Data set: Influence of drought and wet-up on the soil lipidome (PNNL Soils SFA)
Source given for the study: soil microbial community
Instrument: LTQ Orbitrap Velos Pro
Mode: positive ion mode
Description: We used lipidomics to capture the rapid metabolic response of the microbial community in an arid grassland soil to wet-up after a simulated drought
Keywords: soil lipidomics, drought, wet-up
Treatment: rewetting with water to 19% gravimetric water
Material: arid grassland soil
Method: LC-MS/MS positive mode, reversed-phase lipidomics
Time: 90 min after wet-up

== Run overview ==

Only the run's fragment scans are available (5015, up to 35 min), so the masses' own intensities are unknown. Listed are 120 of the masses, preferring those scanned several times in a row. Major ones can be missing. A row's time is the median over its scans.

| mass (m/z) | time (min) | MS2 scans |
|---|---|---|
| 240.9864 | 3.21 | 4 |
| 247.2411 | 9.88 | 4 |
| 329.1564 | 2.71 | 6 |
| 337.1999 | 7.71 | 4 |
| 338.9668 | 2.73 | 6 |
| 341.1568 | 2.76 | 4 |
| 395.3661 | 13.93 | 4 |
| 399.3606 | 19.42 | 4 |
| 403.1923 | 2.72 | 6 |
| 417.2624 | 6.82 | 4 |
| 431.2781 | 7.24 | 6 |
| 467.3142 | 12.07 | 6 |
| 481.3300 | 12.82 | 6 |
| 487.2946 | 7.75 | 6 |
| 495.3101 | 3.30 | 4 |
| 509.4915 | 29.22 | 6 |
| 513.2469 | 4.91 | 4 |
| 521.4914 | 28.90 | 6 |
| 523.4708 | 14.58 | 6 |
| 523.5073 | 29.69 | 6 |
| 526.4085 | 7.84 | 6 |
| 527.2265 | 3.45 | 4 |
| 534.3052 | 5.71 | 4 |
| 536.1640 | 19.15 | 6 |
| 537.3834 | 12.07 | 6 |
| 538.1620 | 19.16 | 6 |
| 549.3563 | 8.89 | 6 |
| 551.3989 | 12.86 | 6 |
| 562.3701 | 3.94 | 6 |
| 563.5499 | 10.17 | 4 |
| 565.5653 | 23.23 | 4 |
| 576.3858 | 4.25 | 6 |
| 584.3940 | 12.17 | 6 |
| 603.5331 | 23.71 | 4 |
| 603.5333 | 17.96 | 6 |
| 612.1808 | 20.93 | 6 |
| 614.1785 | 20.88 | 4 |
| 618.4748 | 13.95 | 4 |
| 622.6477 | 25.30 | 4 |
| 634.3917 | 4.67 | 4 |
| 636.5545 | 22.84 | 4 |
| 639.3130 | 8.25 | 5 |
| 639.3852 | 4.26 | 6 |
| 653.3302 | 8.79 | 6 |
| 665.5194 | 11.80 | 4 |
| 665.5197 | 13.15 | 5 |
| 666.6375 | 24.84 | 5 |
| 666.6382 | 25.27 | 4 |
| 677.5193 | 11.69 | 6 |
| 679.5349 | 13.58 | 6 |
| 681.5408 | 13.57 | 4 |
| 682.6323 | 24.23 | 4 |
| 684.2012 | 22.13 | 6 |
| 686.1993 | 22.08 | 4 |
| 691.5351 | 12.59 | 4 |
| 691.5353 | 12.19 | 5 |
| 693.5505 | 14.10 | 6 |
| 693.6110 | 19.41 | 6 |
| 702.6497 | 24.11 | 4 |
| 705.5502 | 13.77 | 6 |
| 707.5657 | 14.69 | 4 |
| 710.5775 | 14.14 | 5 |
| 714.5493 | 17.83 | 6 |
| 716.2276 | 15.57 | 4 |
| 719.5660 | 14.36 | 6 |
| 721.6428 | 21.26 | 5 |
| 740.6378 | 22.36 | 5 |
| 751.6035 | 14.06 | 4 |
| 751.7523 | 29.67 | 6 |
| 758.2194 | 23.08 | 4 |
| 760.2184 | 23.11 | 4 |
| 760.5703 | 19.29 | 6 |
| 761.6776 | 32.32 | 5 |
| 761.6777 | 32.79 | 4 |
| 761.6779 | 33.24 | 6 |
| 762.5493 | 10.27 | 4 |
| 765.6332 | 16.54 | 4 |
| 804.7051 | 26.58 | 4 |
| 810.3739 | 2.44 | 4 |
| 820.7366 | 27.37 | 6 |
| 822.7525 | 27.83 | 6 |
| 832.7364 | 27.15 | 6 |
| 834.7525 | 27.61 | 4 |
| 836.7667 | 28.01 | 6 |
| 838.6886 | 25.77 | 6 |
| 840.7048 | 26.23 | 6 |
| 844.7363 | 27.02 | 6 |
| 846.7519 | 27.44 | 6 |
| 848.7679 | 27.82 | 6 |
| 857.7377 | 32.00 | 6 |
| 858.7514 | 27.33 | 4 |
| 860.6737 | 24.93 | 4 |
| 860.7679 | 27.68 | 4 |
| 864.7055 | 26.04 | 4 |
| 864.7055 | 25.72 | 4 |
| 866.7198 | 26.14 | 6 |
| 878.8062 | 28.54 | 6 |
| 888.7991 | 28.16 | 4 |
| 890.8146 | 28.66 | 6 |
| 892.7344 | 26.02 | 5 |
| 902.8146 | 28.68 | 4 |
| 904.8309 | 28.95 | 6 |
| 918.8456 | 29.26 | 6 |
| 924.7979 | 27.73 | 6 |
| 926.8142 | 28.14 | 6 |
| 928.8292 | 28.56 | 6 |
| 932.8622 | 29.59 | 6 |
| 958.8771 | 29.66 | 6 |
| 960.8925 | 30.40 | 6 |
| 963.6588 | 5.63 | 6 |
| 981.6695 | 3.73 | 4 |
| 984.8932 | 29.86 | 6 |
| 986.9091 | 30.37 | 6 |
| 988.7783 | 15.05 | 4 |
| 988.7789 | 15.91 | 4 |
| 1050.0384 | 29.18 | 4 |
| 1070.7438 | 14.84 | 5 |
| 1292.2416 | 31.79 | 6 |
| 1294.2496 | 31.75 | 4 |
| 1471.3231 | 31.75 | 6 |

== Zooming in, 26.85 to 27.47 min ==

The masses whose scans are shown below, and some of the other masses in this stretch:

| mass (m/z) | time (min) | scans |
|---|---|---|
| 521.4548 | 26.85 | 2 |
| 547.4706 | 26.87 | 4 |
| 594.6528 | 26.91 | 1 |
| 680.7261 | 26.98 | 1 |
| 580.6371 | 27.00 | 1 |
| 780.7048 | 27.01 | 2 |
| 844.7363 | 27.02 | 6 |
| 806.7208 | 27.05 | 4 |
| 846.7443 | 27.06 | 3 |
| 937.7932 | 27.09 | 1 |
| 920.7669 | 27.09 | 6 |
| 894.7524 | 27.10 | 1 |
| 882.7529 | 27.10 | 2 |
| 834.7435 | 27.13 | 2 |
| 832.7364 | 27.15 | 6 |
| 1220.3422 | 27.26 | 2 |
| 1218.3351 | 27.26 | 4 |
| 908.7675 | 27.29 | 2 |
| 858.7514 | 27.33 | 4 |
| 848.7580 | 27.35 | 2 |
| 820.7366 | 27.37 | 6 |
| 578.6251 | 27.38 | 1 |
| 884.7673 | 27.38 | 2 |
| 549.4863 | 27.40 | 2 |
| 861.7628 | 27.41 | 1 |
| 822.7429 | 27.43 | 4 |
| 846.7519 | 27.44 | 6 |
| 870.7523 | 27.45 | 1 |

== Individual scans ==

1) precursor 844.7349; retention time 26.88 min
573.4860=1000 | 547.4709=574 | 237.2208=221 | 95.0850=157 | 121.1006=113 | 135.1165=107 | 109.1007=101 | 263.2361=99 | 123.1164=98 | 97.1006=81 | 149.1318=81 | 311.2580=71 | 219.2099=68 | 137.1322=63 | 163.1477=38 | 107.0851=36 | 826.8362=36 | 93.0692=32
[M+NH4]+ of TG 50:4, C53H94O6 (rule-based lipid annotation). Sum composition; the individual chains are not resolved.
Assigned peaks:
95.0850 C7H11+
97.1006 C7H13+
109.1007 C8H13+
121.1006 C9H13+
123.1164 C9H15+
135.1165 C10H15+
137.1322 C10H17+
149.1318 C11H17+
219.2099 C16H27+
237.2208 C16H29O+
263.2361 C18H31O+
311.2580 C19H35O3+
547.4709 C35H63O4+
573.4860 C37H65O4+

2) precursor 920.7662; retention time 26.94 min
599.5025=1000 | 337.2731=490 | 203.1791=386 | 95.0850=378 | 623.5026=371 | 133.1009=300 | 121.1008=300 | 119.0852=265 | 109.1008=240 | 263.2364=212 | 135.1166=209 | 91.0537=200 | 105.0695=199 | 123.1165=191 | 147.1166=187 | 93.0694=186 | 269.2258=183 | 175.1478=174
Lipid: TG 56:8 (C59H98O6, [M+NH4]+).
Assigned peaks:
91.0537 C7H7+
93.0694 C7H9+
95.0850 C7H11+
105.0695 C8H9+
109.1008 C8H13+
119.0852 C9H11+
121.1008 C9H13+
123.1165 C9H15+
133.1009 C10H13+
135.1166 C10H15+
147.1166 C11H15+
175.1478 C13H19+
203.1791 C15H23+
263.2364 C18H31O+
269.2258 C20H29+
337.2731 C21H37O3+
599.5025 C39H67O4+
623.5026 C41H67O4+

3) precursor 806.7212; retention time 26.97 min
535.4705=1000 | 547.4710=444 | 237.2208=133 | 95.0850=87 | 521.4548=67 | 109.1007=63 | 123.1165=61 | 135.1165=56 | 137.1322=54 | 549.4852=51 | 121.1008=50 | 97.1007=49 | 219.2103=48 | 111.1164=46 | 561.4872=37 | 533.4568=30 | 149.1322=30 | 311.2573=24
Level 3: TG 47:2 | C50H92O6 | [M+NH4]+.
Assigned peaks:
95.0850 C7H11+
97.1007 C7H13+
109.1007 C8H13+
111.1164 C8H15+
121.1008 C9H13+
123.1165 C9H15+
135.1165 C10H15+
137.1322 C10H17+
219.2103 C16H27+
237.2208 C16H29O+
521.4548 C33H61O4+
535.4705 C34H63O4+
547.4710 C35H63O4+
549.4852 C35H65O4+

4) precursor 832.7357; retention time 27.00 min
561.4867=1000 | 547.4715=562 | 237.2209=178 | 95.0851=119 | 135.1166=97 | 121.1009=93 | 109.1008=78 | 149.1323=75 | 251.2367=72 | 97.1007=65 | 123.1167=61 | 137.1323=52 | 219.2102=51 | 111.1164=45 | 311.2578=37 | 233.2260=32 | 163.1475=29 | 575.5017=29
Level 3: TG 49:3 | C52H94O6 | [M+NH4]+.
Assigned peaks:
95.0851 C7H11+
97.1007 C7H13+
109.1008 C8H13+
111.1164 C8H15+
121.1009 C9H13+
123.1167 C9H15+
135.1166 C10H15+
137.1323 C10H17+
149.1323 C11H17+
219.2102 C16H27+
237.2209 C16H29O+
251.2367 C17H31O+
547.4715 C35H63O4+
561.4867 C36H65O4+

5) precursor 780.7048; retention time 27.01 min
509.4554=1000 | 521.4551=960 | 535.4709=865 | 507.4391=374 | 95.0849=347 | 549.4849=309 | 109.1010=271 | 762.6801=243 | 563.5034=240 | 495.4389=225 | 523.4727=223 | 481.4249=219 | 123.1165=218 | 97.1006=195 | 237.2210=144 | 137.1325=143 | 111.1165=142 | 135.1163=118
triacylglycerol; TG 45:1; C48H90O6; [M+NH4]+.
Assigned peaks:
95.0849 C7H11+
97.1006 C7H13+
109.1010 C8H13+
111.1165 C8H15+
123.1165 C9H15+
135.1163 C10H15+
137.1325 C10H17+
237.2210 C16H29O+
481.4249 C30H57O4+
495.4389 C31H59O4+
507.4391 C32H59O4+
509.4554 C32H61O4+
521.4551 C33H61O4+
523.4727 C33H63O4+
535.4709 C34H63O4+
549.4849 C35H65O4+
563.5034 C36H67O4+

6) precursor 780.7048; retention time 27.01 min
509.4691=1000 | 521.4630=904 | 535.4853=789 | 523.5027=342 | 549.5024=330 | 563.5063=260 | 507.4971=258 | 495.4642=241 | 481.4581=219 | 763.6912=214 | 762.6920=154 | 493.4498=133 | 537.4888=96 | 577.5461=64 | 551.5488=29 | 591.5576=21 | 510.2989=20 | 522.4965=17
Composition C48H94NO6+; not identified further.

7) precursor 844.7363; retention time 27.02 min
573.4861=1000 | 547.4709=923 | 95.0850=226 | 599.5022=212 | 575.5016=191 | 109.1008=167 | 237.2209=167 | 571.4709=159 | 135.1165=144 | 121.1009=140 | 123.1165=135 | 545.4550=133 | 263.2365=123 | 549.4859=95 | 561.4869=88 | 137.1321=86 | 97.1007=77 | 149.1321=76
Lipid: TG 50:4 (C53H94O6, [M+NH4]+). Only the total of carbons and double bonds is known.
Assigned peaks:
95.0850 C7H11+
97.1007 C7H13+
109.1008 C8H13+
121.1009 C9H13+
123.1165 C9H15+
135.1165 C10H15+
137.1321 C10H17+
149.1321 C11H17+
237.2209 C16H29O+
263.2365 C18H31O+
545.4550 C35H61O4+
547.4709 C35H63O4+
549.4859 C35H65O4+
561.4869 C36H65O4+
571.4709 C37H63O4+
573.4861 C37H65O4+
575.5016 C37H67O4+
599.5022 C39H67O4+

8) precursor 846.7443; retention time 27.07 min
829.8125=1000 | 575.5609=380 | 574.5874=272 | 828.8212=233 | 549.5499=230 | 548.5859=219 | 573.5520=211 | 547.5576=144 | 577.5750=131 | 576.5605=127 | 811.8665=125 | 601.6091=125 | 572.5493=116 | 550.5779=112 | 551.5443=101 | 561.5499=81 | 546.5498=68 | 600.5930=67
Best ion formula, uncertain: C53H98NO6+. The selected precursor is its M+2 isotope peak.

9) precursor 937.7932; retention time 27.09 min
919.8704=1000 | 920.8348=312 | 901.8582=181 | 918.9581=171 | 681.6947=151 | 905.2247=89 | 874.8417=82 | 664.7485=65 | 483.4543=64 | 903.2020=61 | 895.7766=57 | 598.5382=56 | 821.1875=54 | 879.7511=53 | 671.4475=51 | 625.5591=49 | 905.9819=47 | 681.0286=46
Best ion formula, uncertain: C59H105N2O6+. Another ion of the same compound would help confirm this.

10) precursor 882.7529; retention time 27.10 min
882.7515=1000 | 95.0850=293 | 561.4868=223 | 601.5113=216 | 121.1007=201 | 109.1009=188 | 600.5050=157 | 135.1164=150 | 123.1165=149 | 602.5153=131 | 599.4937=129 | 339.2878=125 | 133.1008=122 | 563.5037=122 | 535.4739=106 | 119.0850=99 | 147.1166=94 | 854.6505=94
Composition C56H100NO6+; not identified further. Likely class: Glycerolipids.
Assigned peaks:
95.0850 C7H11+
109.1009 C8H13+
119.0850 C9H11+
121.1007 C9H13+
123.1165 C9H15+
133.1008 C10H13+
135.1164 C10H15+
147.1166 C11H15+
339.2878 C21H39O3+
535.4739 C37H61NO+•
561.4868 C36H65O4+
563.5037 C36H67O4+
882.7515 precursor

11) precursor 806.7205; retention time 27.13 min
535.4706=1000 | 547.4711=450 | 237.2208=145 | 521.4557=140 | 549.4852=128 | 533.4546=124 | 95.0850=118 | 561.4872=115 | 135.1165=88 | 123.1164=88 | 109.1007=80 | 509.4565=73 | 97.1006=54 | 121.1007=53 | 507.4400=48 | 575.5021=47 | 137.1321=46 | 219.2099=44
triacylglycerol; TG 47:2; C50H92O6; [M+NH4]+.
Assigned peaks:
95.0850 C7H11+
97.1006 C7H13+
109.1007 C8H13+
121.1007 C9H13+
123.1164 C9H15+
135.1165 C10H15+
137.1321 C10H17+
219.2099 C16H27+
237.2208 C16H29O+
507.4400 C32H59O4+
509.4565 C32H61O4+
521.4557 C33H61O4+
533.4546 C34H61O4+
535.4706 C34H63O4+
547.4711 C35H63O4+
549.4852 C35H65O4+
561.4872 C36H65O4+
575.5021 C37H67O4+

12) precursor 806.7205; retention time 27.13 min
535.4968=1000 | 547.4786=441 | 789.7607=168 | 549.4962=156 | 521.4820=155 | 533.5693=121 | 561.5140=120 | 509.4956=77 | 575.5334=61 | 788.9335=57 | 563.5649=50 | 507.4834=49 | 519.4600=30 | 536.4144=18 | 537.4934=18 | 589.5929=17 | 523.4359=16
Best ion formula, uncertain: C50H96NO6+.

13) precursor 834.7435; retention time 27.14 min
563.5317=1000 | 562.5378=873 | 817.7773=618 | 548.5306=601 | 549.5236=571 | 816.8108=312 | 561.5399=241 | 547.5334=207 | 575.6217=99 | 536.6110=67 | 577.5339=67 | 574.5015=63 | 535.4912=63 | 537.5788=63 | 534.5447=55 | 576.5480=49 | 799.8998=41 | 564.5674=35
Best ion formula, uncertain: C52H98NO6+. The selected precursor is its M+2 isotope peak.

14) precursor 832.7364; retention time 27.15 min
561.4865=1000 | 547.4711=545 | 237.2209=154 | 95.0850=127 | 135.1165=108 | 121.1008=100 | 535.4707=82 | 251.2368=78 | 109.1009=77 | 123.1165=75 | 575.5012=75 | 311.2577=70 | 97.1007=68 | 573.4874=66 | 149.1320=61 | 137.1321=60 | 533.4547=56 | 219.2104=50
Lipid: TG 49:3 (C52H94O6, [M+NH4]+).
Assigned peaks:
95.0850 C7H11+
97.1007 C7H13+
109.1009 C8H13+
121.1008 C9H13+
123.1165 C9H15+
135.1165 C10H15+
137.1321 C10H17+
149.1320 C11H17+
219.2104 C16H27+
237.2209 C16H29O+
251.2368 C17H31O+
311.2577 C19H35O3+
533.4547 C34H61O4+
535.4707 C34H63O4+
547.4711 C35H63O4+
561.4865 C36H65O4+
573.4874 C37H65O4+
575.5012 C37H67O4+

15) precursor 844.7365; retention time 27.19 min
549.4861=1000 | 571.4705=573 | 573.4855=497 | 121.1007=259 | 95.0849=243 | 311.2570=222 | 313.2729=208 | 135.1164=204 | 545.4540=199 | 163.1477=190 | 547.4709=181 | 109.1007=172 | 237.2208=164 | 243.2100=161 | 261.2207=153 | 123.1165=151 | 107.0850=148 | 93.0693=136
Lipid: TG 50:4 (C53H94O6, [M+NH4]+).
Assigned peaks:
93.0693 C7H9+
95.0849 C7H11+
107.0850 C8H11+
109.1007 C8H13+
121.1007 C9H13+
123.1165 C9H15+
135.1164 C10H15+
163.1477 C12H19+
237.2208 C16H29O+
243.2100 C18H27+
261.2207 C18H29O+
311.2570 C19H35O3+
313.2729 C19H37O3+
545.4540 C35H61O4+
547.4709 C35H63O4+
549.4861 C35H65O4+
571.4705 C37H63O4+
573.4855 C37H65O4+

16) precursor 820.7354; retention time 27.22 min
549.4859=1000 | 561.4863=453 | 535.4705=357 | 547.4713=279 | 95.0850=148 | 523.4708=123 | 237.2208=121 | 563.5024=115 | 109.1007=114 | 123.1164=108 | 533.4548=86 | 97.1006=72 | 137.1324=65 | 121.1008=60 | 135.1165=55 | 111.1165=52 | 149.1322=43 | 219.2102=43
triacylglycerol; TG 48:2; C51H94O6; [M+NH4]+.
Assigned peaks:
95.0850 C7H11+
97.1006 C7H13+
109.1007 C8H13+
111.1165 C8H15+
121.1008 C9H13+
123.1164 C9H15+
135.1165 C10H15+
137.1324 C10H17+
149.1322 C11H17+
219.2102 C16H27+
237.2208 C16H29O+
523.4708 C33H63O4+
533.4548 C34H61O4+
535.4705 C34H63O4+
547.4713 C35H63O4+
549.4859 C35H65O4+
561.4863 C36H65O4+
563.5024 C36H67O4+

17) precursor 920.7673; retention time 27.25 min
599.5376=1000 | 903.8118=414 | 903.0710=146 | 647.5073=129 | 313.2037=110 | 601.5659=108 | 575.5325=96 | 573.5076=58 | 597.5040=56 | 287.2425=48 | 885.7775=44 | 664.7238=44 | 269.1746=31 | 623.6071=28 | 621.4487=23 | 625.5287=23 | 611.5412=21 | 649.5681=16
Best ion formula, uncertain: C59H102NO6+.
Assigned peaks:
313.2037 C20H27NO2+•
573.5076 C34H69O6+
599.5376 C40H71O3+
647.5073 C39H69NO6+•

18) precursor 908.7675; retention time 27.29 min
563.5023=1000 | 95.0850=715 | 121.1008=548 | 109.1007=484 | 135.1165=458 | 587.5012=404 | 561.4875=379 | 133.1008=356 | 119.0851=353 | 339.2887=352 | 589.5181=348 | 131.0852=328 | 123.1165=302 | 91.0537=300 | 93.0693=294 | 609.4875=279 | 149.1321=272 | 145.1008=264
triacylglycerol; TG 55:7; C58H98O6; [M+NH4]+.
Assigned peaks:
91.0537 C7H7+
93.0693 C7H9+
95.0850 C7H11+
109.1007 C8H13+
119.0851 C9H11+
121.1008 C9H13+
123.1165 C9H15+
131.0852 C10H11+
133.1008 C10H13+
135.1165 C10H15+
145.1008 C11H13+
149.1321 C11H17+
339.2887 C21H39O3+
561.4875 C36H65O4+
563.5023 C36H67O4+
587.5012 C38H67O4+
589.5181 C38H69O4+
609.4875 C40H65O4+

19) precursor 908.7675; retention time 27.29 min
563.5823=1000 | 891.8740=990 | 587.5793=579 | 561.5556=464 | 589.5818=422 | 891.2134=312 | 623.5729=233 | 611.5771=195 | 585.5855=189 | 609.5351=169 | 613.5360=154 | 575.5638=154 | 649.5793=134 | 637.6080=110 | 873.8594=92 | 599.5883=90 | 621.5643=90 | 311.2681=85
Best ion formula, uncertain: C58H102NO6+.

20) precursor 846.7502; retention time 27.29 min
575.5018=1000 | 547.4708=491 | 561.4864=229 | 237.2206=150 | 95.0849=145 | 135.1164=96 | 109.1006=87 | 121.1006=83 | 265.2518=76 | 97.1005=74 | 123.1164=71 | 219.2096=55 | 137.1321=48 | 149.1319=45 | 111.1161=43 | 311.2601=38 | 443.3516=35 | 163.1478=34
Level 3: TG 50:3 | C53H96O6 | [M+NH4]+. Only the total of carbons and double bonds is known.
Assigned peaks:
95.0849 C7H11+
97.1005 C7H13+
109.1006 C8H13+
111.1161 C8H15+
121.1006 C9H13+
123.1164 C9H15+
135.1164 C10H15+
137.1321 C10H17+
149.1319 C11H17+
219.2096 C16H27+
237.2206 C16H29O+
265.2518 C18H33O+
547.4708 C35H63O4+
561.4864 C36H65O4+
575.5018 C37H67O4+

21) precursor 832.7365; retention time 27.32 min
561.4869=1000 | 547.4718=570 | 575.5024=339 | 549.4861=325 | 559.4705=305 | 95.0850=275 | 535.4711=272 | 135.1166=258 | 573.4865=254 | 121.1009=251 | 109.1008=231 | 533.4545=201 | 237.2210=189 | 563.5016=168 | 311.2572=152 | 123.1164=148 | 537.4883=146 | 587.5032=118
Level 3: TG 49:3 | C52H94O6 | [M+NH4]+.
Assigned peaks:
95.0850 C7H11+
109.1008 C8H13+
121.1009 C9H13+
123.1164 C9H15+
135.1166 C10H15+
237.2210 C16H29O+
311.2572 C19H35O3+
533.4545 C34H61O4+
535.4711 C34H63O4+
537.4883 C34H65O4+
547.4718 C35H63O4+
549.4861 C35H65O4+
559.4705 C36H63O4+
561.4869 C36H65O4+
563.5016 C36H67O4+
573.4865 C37H65O4+
575.5024 C37H67O4+
587.5032 C38H67O4+

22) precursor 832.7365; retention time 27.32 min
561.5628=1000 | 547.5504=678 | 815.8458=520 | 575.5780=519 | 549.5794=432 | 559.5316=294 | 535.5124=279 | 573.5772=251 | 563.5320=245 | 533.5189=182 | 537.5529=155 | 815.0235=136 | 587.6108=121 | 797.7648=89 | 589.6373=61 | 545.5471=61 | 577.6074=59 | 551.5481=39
Best ion formula, uncertain: C52H98NO6+.

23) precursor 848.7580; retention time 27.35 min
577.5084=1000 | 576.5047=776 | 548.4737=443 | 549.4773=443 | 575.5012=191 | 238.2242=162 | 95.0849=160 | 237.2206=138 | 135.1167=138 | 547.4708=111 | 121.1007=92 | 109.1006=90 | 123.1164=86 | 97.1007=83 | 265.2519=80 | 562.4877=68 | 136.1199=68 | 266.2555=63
Best ion formula, uncertain: C53H100NO6+. The selected precursor is its M+2 isotope peak.

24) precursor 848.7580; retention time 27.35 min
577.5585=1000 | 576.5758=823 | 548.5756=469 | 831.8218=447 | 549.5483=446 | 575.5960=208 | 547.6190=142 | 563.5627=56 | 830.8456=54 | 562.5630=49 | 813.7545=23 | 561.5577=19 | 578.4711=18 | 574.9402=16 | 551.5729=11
Best ion formula, uncertain: C53H100NO6+. The selected precursor is its M+2 isotope peak.

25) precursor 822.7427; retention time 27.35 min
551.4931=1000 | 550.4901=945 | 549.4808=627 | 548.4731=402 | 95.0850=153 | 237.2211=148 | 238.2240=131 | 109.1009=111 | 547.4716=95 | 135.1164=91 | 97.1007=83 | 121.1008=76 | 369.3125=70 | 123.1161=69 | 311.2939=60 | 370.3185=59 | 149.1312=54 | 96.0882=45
Best ion formula, uncertain: C51H98NO6+. The selected precursor is its M+2 isotope peak.

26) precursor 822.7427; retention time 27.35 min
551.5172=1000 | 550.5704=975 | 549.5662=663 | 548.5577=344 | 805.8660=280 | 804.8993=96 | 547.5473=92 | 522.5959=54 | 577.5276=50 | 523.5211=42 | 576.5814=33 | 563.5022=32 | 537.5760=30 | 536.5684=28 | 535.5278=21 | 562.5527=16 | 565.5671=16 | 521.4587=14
Best ion formula, uncertain: C51H98NO6+. The selected precursor is its M+2 isotope peak.

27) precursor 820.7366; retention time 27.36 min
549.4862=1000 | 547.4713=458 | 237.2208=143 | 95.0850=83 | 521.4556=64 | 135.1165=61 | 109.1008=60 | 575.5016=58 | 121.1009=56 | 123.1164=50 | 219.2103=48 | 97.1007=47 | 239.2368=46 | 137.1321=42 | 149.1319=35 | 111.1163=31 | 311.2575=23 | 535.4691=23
Lipid: TG 48:2 (C51H94O6, [M+NH4]+).
Assigned peaks:
95.0850 C7H11+
97.1007 C7H13+
109.1008 C8H13+
121.1009 C9H13+
123.1164 C9H15+
135.1165 C10H15+
137.1321 C10H17+
219.2103 C16H27+
237.2208 C16H29O+
239.2368 C16H31O+
521.4556 C33H61O4+
547.4713 C35H63O4+
549.4862 C35H65O4+
575.5016 C37H67O4+

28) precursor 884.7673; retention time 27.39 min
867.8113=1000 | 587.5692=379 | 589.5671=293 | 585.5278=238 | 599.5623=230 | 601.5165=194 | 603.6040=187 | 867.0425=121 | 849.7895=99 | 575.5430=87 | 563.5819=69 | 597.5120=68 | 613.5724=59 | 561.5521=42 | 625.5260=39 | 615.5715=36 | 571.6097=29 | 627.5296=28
Composition C56H102NO6+; not identified further.

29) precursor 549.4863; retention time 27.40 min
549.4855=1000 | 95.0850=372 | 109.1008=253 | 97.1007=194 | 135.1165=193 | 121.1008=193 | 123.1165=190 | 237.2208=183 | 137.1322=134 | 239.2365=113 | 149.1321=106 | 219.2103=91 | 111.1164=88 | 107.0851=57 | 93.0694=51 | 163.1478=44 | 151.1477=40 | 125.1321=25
Composition C35H65O4+; not identified further.
Assigned peaks:
93.0694 C7H9+
95.0850 C7H11+
97.1007 C7H13+
107.0851 C8H11+
109.1008 C8H13+
111.1164 C8H15+
121.1008 C9H13+
123.1165 C9H15+
125.1321 C9H17+
135.1165 C10H15+
137.1322 C10H17+
149.1321 C11H17+
151.1477 C11H19+
163.1478 C12H19+
219.2103 C16H27+
237.2208 C16H29O+
239.2365 C16H31O+
549.4855 precursor

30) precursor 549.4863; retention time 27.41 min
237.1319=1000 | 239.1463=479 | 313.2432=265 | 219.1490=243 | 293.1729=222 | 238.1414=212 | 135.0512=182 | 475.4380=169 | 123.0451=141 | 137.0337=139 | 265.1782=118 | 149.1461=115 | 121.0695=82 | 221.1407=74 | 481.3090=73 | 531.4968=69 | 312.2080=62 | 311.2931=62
Composition C35H65O4+; not identified further. A better scan would help confirm this.

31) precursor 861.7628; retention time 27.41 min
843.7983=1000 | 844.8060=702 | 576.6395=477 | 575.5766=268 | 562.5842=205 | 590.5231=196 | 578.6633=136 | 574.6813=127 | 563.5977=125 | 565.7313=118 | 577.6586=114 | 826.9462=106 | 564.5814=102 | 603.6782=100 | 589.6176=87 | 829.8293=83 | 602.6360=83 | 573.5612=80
Composition C53H101N2O6+; not identified further. Another ion of the same compound would help confirm this.

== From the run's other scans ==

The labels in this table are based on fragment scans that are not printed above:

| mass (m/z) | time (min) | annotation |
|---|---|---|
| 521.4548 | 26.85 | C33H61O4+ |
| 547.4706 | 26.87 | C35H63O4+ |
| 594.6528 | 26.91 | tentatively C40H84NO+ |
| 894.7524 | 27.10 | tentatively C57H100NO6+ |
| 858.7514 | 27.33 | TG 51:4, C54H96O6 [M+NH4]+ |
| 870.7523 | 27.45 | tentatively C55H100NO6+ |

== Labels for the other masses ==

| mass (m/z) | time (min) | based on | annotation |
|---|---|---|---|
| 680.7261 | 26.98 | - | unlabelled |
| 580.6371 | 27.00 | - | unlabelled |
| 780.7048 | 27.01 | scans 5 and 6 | TG 45:1, C48H90O6 [M+NH4]+ |
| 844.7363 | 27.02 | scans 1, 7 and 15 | TG 50:4, C53H94O6 [M+NH4]+ |
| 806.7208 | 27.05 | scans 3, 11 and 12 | TG 47:2, C50H92O6 [M+NH4]+ |
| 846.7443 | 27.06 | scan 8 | perhaps an isotope peak of C53H98NO6+ |
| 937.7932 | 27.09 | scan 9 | tentatively C59H105N2O6+ |
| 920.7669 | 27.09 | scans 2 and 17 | TG 56:8, C59H98O6 [M+NH4]+ |
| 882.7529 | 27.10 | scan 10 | C56H100NO6+ |
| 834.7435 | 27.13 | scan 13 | perhaps an isotope peak of C52H98NO6+ |
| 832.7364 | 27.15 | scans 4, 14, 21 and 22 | TG 49:3, C52H94O6 [M+NH4]+ |
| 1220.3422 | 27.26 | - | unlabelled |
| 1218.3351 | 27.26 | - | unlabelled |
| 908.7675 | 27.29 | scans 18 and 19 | TG 55:7, C58H98O6 [M+NH4]+ |
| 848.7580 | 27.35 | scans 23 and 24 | perhaps an isotope peak of C53H100NO6+ |
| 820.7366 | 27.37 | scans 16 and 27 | TG 48:2, C51H94O6 [M+NH4]+ |
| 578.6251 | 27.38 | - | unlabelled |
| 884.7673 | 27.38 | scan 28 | probably C56H102NO6+ |
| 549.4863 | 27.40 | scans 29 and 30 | C35H65O4+ |
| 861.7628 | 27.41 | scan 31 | probably C53H101N2O6+ |
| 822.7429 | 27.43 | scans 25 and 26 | perhaps an isotope peak of C51H98NO6+ |
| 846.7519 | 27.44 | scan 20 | TG 50:3, C53H96O6 [M+NH4]+ |